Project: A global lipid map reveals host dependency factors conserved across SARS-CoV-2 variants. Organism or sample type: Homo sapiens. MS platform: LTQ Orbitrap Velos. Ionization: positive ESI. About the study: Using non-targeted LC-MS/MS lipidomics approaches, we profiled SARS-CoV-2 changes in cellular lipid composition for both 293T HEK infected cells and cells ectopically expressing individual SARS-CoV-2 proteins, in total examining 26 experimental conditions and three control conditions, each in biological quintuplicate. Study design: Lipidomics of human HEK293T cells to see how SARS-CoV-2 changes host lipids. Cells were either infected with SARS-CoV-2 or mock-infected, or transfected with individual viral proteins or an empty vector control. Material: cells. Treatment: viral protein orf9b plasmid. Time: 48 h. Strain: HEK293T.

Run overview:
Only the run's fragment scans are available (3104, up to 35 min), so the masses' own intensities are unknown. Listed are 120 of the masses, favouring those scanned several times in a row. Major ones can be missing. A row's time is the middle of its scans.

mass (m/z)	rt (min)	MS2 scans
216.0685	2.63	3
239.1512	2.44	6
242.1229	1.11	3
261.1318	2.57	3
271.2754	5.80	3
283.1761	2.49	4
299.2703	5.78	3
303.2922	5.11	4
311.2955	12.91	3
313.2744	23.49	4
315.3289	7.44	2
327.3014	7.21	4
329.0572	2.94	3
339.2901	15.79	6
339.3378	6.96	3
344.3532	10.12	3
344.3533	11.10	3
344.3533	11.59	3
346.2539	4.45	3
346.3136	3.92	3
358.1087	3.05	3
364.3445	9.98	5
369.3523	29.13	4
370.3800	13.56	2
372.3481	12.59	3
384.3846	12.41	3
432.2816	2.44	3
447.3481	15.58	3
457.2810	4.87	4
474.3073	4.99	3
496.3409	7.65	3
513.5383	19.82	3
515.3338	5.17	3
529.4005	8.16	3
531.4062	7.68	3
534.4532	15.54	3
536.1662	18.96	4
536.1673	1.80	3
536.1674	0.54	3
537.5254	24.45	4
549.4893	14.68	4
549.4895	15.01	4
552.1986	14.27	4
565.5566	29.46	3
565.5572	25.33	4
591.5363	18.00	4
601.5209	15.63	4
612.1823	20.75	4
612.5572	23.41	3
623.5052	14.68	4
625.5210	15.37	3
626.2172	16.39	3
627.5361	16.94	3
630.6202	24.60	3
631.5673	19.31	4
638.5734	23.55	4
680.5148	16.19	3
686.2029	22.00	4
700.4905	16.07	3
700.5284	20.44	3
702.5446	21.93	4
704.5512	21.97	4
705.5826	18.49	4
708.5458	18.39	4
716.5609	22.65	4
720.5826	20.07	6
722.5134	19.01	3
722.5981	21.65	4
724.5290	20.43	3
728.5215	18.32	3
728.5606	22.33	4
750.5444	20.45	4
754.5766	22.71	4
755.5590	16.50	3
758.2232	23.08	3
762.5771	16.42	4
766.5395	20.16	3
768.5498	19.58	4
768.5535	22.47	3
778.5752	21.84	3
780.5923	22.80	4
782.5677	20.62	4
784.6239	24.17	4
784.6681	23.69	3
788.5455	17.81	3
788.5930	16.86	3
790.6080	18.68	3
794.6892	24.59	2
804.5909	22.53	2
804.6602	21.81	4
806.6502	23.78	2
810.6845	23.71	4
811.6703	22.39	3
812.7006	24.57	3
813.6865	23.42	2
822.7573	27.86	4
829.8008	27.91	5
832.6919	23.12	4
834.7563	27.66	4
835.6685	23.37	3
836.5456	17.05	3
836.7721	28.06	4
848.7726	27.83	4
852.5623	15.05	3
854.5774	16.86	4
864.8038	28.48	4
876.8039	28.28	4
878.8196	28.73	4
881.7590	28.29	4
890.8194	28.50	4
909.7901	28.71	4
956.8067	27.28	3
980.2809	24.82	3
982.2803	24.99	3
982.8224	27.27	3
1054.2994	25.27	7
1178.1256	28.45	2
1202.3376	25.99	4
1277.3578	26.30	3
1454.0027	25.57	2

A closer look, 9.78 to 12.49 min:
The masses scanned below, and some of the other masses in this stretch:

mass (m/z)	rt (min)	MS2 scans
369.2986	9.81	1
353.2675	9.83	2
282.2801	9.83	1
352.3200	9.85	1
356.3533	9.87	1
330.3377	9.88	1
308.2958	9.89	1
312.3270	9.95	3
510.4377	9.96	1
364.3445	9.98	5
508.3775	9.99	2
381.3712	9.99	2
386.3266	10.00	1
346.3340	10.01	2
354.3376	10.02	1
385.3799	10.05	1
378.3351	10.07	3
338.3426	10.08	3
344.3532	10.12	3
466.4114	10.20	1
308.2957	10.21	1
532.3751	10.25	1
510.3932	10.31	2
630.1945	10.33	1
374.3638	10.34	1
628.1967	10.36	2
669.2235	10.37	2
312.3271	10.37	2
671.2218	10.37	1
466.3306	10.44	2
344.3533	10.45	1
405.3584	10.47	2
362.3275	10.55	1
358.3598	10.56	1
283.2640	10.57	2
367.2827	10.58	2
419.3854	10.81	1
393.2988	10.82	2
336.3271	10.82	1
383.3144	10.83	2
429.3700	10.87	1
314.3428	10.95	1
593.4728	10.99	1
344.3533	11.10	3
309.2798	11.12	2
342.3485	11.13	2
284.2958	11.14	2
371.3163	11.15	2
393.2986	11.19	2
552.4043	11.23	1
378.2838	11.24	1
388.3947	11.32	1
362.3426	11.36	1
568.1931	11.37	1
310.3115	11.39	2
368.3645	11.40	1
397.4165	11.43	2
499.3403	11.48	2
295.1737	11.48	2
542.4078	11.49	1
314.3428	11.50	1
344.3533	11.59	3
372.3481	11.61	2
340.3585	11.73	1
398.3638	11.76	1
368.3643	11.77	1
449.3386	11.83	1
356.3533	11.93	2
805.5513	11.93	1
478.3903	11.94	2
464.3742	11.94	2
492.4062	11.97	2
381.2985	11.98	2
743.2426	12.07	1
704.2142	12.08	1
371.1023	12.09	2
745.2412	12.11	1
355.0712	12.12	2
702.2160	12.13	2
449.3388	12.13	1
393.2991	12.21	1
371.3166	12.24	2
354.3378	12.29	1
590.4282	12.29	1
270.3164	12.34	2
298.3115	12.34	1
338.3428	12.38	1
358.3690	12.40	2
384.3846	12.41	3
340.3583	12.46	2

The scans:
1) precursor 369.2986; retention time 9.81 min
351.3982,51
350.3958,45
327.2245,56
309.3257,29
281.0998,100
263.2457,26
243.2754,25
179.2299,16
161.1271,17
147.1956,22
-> Ion formula probably C20H42NaO4+. Another ion of the same compound would help confirm this. Much of the strong signal is not assigned to this ion.

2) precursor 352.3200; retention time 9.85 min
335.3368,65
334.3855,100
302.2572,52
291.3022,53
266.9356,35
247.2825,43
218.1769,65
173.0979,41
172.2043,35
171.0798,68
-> Ion formula probably C20H43NNaO2+. Another ion of the same compound would help confirm this. Much of the strong signal is not assigned to this ion.

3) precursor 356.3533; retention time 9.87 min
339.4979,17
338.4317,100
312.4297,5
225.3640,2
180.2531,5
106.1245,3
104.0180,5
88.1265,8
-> Composition C22H46NO2+; not identified further. Much of the strong signal is not assigned to this ion.

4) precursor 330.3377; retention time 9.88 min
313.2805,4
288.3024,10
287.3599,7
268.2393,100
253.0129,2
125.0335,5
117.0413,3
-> Ion formula probably C20H44NO2+. Much of the strong signal is not assigned to this ion.

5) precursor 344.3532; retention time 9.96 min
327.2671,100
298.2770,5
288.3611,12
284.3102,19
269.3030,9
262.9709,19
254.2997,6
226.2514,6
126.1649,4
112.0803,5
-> Ion formula probably C21H46NO2+. Much of the strong signal is not assigned to this ion.

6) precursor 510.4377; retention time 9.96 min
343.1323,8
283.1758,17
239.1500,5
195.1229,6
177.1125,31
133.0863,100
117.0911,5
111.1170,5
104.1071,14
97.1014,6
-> [M+NH4]+ of C27H56O7; a weak lead is CCCCCCCCCCCCCCCOCCOCCOCCOCCOCCOCCO or something close to it. Estimated probability 0.52.
Ranked candidates for C27H56O7 [M+NH4]+:
  CCCCCCCCCCCCCCCOCCOCCOCCOCCOCCOCCO (0.27)
  other (0.73)
Fragment ions:
  283.1758 = C12H27O7+
  239.1500 = C10H23O6+
  195.1229 = C8H19O5+
  117.0911 = C6H13O2+
  111.1170 = C8H15+
  97.1014 = C7H13+

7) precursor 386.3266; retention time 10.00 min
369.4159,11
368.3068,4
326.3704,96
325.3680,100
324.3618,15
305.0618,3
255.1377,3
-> Ion formula probably C22H44NO4+. A better scan would help confirm this. Much of the strong signal is not assigned to this ion.

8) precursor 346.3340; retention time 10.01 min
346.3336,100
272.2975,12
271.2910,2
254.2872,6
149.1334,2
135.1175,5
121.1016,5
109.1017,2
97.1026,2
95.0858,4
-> Small ions: 135.1175 C10H15+, 121.1016 C9H13+, 109.1017 C8H13+, 95.0858 C7H11+.

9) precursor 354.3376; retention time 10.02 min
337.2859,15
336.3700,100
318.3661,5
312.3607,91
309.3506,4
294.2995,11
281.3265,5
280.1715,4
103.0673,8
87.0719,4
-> Ion formula probably C22H44NO2+. Much of the strong signal is not assigned to this ion.

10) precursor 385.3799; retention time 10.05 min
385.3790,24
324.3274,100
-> Composition C23H49N2O2+; not identified further. A better scan would help confirm this. Estimated probability 0.91.
Ranked candidates for C23H48N2O2 [M+H]+:
  N,N-dimethyl-3-(octadecanoylamino)propan-1-amine oxide, CCCCCCCCCCCCCCCCCC(=O)NCCC[N+](C)(C)[O-] (0.30)
  N-[2-(2-hydroxyethylamino)ethyl]nonadecanamide, CCCCCCCCCCCCCCCCCCC(=O)NCCNCCO (0.05)
  other (0.65)
Fragment ions:
  385.3790 = C23H49N2O2+ (precursor)
  324.3274 = C21H42NO+ (loss of C2H7NO)

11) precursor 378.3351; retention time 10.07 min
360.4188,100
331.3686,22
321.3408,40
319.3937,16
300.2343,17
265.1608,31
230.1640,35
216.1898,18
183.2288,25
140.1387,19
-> Composition C22H45NNaO2+; not identified further. Another ion of the same compound would help confirm this. Much of the strong signal is not assigned to this ion.

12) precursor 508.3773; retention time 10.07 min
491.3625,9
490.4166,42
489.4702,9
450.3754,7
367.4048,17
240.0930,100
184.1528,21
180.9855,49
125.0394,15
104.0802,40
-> Ion formula probably C26H55NO6P+.

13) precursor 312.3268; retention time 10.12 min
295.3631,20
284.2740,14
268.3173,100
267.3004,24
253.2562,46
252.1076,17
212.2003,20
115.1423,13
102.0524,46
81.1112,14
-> Ion formula probably C20H42NO+. A better scan would help confirm this. Much of the strong signal is not assigned to this ion.

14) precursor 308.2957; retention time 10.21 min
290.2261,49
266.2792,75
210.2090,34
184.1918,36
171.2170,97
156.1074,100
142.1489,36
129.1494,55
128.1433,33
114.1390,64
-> Composition C20H38NO+; not identified further. A better scan would help confirm this. Much of the strong signal is not assigned to this ion.

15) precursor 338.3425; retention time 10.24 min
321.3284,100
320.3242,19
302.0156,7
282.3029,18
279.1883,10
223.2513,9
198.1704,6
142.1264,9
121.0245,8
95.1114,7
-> Ion formula probably C22H44NO+. A better scan would help confirm this. Much of the strong signal is not assigned to this ion.

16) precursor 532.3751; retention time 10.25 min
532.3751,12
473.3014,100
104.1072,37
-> Probably PC O-18:0, C26H56NO6P, as [M+Na]+. Estimated probability 0.74.
Fragment ions:
  532.3751 = C26H56NNaO6P+ (precursor)
  473.3014 = C23H47NaO6P+ (loss of C3H9N)
  104.1072 = C5H14NO+

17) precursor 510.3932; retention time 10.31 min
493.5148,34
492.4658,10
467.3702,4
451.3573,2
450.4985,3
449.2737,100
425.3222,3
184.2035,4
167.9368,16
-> Elutes with scan 16, and the two masses fit one molecule, C26H56NO6P, as [M+Na]+ there and [M+H]+ here. The ion is then C26H57NO6P+.

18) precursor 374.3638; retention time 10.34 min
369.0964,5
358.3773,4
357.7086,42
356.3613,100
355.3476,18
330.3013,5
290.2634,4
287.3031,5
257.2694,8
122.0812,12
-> Ion formula probably C22H48NO3+. A better scan would help confirm this. Much of the strong signal is not assigned to this ion.

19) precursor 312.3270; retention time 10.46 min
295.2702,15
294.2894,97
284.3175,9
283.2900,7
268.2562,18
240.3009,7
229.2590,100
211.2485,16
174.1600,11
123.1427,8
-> Ion formula probably C20H42NO+. A better scan would help confirm this. Much of the strong signal is not assigned to this ion.

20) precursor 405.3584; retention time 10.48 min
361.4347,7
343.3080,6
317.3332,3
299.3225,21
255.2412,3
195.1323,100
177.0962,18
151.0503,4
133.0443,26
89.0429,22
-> Composition C23H49O5+; not identified further. A better scan would help confirm this. Much of the strong signal is not assigned to this ion.

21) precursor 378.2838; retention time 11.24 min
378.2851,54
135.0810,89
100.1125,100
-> Level 4: C23H39NOS | [M+H]+.
Fragment ions:
  378.2851 = C23H40NOS+ (precursor)
  135.0810 = C9H11O+
  100.1125 = C6H14N+

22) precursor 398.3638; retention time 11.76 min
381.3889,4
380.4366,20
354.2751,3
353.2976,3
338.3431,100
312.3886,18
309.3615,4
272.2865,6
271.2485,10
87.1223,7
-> Composition C24H48NO3+; not identified further. Estimated probability 0.92.
Fragment ions:
  338.3431 = C22H44NO+ (loss of C2H4O2)

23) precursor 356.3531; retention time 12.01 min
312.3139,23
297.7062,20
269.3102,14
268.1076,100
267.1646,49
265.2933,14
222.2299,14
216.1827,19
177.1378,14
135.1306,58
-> Composition C22H46NO2+; not identified further. Much of the strong signal is not assigned to this ion.

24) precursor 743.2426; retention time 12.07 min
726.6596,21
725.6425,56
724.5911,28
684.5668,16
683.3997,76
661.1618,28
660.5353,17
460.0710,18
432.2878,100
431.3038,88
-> Ion formula probably C33H43O19+. A better scan would help confirm this. Much of the strong signal is not assigned to this ion.

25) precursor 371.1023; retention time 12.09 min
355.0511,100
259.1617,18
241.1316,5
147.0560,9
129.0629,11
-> Reads as siloxane background ion. A better scan would help confirm this. Estimated probability 0.93.

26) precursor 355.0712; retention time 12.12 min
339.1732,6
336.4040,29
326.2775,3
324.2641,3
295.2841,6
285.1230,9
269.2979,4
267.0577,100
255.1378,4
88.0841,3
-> Reads as siloxane background ion. A better scan would help confirm this. Estimated probability 0.93.

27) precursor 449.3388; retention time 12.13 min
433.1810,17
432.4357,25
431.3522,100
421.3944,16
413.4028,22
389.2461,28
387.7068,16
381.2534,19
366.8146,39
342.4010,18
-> Ion formula probably C26H45N2O4+. A better scan would help confirm this. Much of the strong signal is not assigned to this ion.

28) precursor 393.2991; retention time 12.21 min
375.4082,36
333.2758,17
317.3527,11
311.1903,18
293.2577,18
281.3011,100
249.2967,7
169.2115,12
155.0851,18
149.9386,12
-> Composition C22H42NaO4+; not identified further. Another ion of the same compound would help confirm this. Much of the strong signal is not assigned to this ion.

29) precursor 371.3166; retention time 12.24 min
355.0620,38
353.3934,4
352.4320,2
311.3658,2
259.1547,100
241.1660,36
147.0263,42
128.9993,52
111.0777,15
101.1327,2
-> Composition C22H43O4+; not identified further. A better scan would help confirm this. Much of the strong signal is not assigned to this ion.

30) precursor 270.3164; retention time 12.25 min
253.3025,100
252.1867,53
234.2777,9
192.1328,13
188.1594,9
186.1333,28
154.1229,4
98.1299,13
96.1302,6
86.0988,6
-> Ion formula probably C18H40N+. Much of the strong signal is not assigned to this ion.

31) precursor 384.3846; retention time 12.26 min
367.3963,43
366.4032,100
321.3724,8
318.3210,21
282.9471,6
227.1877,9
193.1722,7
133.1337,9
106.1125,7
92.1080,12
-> Ion formula probably C24H50NO2+. Much of the strong signal is not assigned to this ion.

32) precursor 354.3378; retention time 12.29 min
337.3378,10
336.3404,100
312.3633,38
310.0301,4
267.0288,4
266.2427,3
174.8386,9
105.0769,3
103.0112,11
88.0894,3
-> Ion formula probably C22H44NO2+. A better scan would help confirm this. Much of the strong signal is not assigned to this ion.

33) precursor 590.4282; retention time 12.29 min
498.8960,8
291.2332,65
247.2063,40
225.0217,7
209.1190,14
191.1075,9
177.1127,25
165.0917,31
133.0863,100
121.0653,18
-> [M+NH4]+ of C31H56O9; a weak lead is CCCCCCCCCc1ccc(OCCOCCOCCOCCOCCOCCOCCOCCO)cc1 or something close to it. Estimated probability 0.52.
Ranked candidates for C31H56O9 [M+NH4]+:
  CCCCCCCCCc1ccc(OCCOCCOCCOCCOCCOCCOCCOCCO)cc1 (0.33)
  CCC(C)CCC(CC)c1ccc(OCCOCCOCCOCCOCCOCCOCCOCCO)cc1 (0.04)
  CCCCCCC(C)(C)c1ccc(OCCOCCOCCOCCOCCOCCOCCOCCO)cc1 (0.04)
  CCCCC(CCCC)c1ccc(OCCOCCOCCOCCOCCOCCOCCOCCO)cc1 (0.03)
  other (0.56)
Fragment ions:
  291.2332 = C19H31O2+
  247.2063 = C17H27O+
  191.1075 = C12H15O2+
  165.0917 = C10H13O2+
  121.0653 = C8H9O+

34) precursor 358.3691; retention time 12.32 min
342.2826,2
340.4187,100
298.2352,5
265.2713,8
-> Composition C22H48NO2+; not identified further. Much of the strong signal is not assigned to this ion.

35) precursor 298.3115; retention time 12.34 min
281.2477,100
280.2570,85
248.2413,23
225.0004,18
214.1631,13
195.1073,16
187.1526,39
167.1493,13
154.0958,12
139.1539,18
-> Ion formula probably C19H40NO+. Much of the strong signal is not assigned to this ion.

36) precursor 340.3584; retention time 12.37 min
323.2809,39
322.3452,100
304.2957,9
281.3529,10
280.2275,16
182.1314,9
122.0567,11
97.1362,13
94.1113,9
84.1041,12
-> Ion formula probably C22H46NO+. A better scan would help confirm this.

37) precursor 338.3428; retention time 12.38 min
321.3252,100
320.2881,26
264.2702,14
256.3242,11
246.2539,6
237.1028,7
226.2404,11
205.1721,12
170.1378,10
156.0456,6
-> Composition C22H44NO+; not identified further. A better scan would help confirm this. Much of the strong signal is not assigned to this ion.

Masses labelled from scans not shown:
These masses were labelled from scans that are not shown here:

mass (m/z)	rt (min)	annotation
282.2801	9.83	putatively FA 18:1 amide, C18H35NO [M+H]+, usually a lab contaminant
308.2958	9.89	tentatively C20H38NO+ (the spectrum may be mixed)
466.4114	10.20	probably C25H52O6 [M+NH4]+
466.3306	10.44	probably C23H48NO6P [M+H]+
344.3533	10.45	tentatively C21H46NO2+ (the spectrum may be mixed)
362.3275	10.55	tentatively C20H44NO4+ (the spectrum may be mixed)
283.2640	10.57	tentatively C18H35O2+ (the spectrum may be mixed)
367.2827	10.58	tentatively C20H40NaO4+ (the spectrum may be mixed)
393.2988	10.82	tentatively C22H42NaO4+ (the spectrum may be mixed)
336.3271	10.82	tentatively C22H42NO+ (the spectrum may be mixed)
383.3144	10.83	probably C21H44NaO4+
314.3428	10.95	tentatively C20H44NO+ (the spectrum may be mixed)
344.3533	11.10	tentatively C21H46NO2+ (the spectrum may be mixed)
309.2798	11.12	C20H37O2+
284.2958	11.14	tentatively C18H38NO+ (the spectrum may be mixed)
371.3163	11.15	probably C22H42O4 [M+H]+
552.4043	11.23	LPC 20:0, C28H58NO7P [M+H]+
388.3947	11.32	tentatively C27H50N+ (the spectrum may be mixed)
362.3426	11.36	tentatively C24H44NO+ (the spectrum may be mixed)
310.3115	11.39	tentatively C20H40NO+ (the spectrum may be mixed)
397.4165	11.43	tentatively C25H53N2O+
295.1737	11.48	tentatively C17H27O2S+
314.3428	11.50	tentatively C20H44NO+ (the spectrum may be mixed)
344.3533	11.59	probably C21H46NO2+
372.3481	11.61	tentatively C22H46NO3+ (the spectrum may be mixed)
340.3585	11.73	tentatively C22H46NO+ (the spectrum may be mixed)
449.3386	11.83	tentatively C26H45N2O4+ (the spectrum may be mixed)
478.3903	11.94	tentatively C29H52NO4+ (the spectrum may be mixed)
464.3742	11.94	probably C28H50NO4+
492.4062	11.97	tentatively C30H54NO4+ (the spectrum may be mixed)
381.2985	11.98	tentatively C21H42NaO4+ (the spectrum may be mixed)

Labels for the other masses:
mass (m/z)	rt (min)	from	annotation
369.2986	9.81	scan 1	tentatively C20H42NaO4+ (the spectrum may be mixed)
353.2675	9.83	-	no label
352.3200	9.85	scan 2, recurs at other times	tentatively C20H43NNaO2+ (the spectrum may be mixed) (perhaps background, or a peak's tail)
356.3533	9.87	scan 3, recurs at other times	probably C22H46NO2+ (the spectrum may be mixed) (perhaps background, or a peak's tail)
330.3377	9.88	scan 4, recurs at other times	tentatively C20H44NO2+ (the spectrum may be mixed) (perhaps background, or a peak's tail)
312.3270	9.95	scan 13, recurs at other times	tentatively C20H42NO+ (the spectrum may be mixed) (perhaps background, or a peak's tail)
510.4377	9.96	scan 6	tentatively CCCCCCCCCCCCCCCOCCOCCOCCOCCOCCOCCO or an isomer, C27H56O7 [M+NH4]+, usually a lab contaminant
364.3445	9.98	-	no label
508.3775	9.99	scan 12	tentatively C26H55NO6P+
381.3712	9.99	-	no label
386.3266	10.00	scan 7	tentatively C22H44NO4+ (the spectrum may be mixed)
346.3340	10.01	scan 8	no label
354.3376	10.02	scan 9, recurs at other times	tentatively C22H44NO2+ (the spectrum may be mixed) (perhaps background, or a peak's tail)
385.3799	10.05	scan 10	probably C23H49N2O2+
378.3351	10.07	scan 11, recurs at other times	probably C22H45NNaO2+ (the spectrum may be mixed) (perhaps background, or a peak's tail)
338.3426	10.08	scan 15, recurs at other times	tentatively C22H44NO+ (the spectrum may be mixed) (perhaps background, or a peak's tail)
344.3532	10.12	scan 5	tentatively C21H46NO2+ (the spectrum may be mixed)
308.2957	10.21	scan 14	probably C20H38NO+ (the spectrum may be mixed)
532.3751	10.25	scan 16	likely PC O-18:0, C26H56NO6P [M+Na]+
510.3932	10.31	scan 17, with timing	probably [M+H]+ of the molecule that gives 532.3751 (likely PC O-18:0)
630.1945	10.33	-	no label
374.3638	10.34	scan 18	tentatively C22H48NO3+ (the spectrum may be mixed)
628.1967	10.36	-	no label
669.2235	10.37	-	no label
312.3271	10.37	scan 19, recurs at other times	tentatively C20H42NO+ (the spectrum may be mixed) (perhaps background, or a peak's tail)
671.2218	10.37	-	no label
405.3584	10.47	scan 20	probably C23H49O5+ (the spectrum may be mixed)
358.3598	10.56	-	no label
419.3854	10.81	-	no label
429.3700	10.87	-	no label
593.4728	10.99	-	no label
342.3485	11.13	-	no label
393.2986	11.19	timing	probably [M+Na]+ of the molecule that gives 371.3163 (C22H42O4)
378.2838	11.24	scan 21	probably C23H39NOS [M+H]+
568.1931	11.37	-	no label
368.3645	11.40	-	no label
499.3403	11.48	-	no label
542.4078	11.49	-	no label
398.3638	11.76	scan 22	C24H48NO3+
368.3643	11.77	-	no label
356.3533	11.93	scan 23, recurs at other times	probably C22H46NO2+ (the spectrum may be mixed) (perhaps background, or a peak's tail)
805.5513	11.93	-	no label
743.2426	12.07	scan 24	tentatively C33H43O19+ (the spectrum may be mixed)
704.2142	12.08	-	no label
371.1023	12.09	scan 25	probably a siloxane background ion
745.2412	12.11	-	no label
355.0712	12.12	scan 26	probably a siloxane background ion
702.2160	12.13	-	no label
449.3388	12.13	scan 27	tentatively C26H45N2O4+ (the spectrum may be mixed)
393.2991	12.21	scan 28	probably C22H42NaO4+ (the spectrum may be mixed)
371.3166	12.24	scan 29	probably C22H43O4+ (the spectrum may be mixed)
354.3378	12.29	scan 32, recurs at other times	tentatively C22H44NO2+ (the spectrum may be mixed) (perhaps background, or a peak's tail)
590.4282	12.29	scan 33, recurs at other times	tentatively CCCCCCCCCc1ccc(OCCOCCOCCOCCOCCOCCOCCOCCO)cc1 or an isomer, C31H56O9 [M+NH4]+, usually a lab contaminant (perhaps background, or a peak's tail)
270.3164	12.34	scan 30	tentatively C18H40N+ (the spectrum may be mixed)
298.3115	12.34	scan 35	tentatively C19H40NO+ (the spectrum may be mixed)
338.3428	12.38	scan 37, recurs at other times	probably C22H44NO+ (the spectrum may be mixed) (perhaps background, or a peak's tail)
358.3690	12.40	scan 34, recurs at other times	probably C22H48NO2+ (the spectrum may be mixed) (perhaps background, or a peak's tail)
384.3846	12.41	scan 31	tentatively C24H50NO2+ (the spectrum may be mixed)
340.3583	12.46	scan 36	tentatively C22H46NO+

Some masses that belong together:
- At 10.25 min, 2 masses probably come from one molecule, likely PC O-18:0 (C26H56NO6P): 532.3751 [M+Na]+ and 510.3932 [M+H]+.
- At 11.15 min, 2 masses probably come from one molecule, C22H42O4: 371.3163 [M+H]+ and 393.2986 [M+Na]+.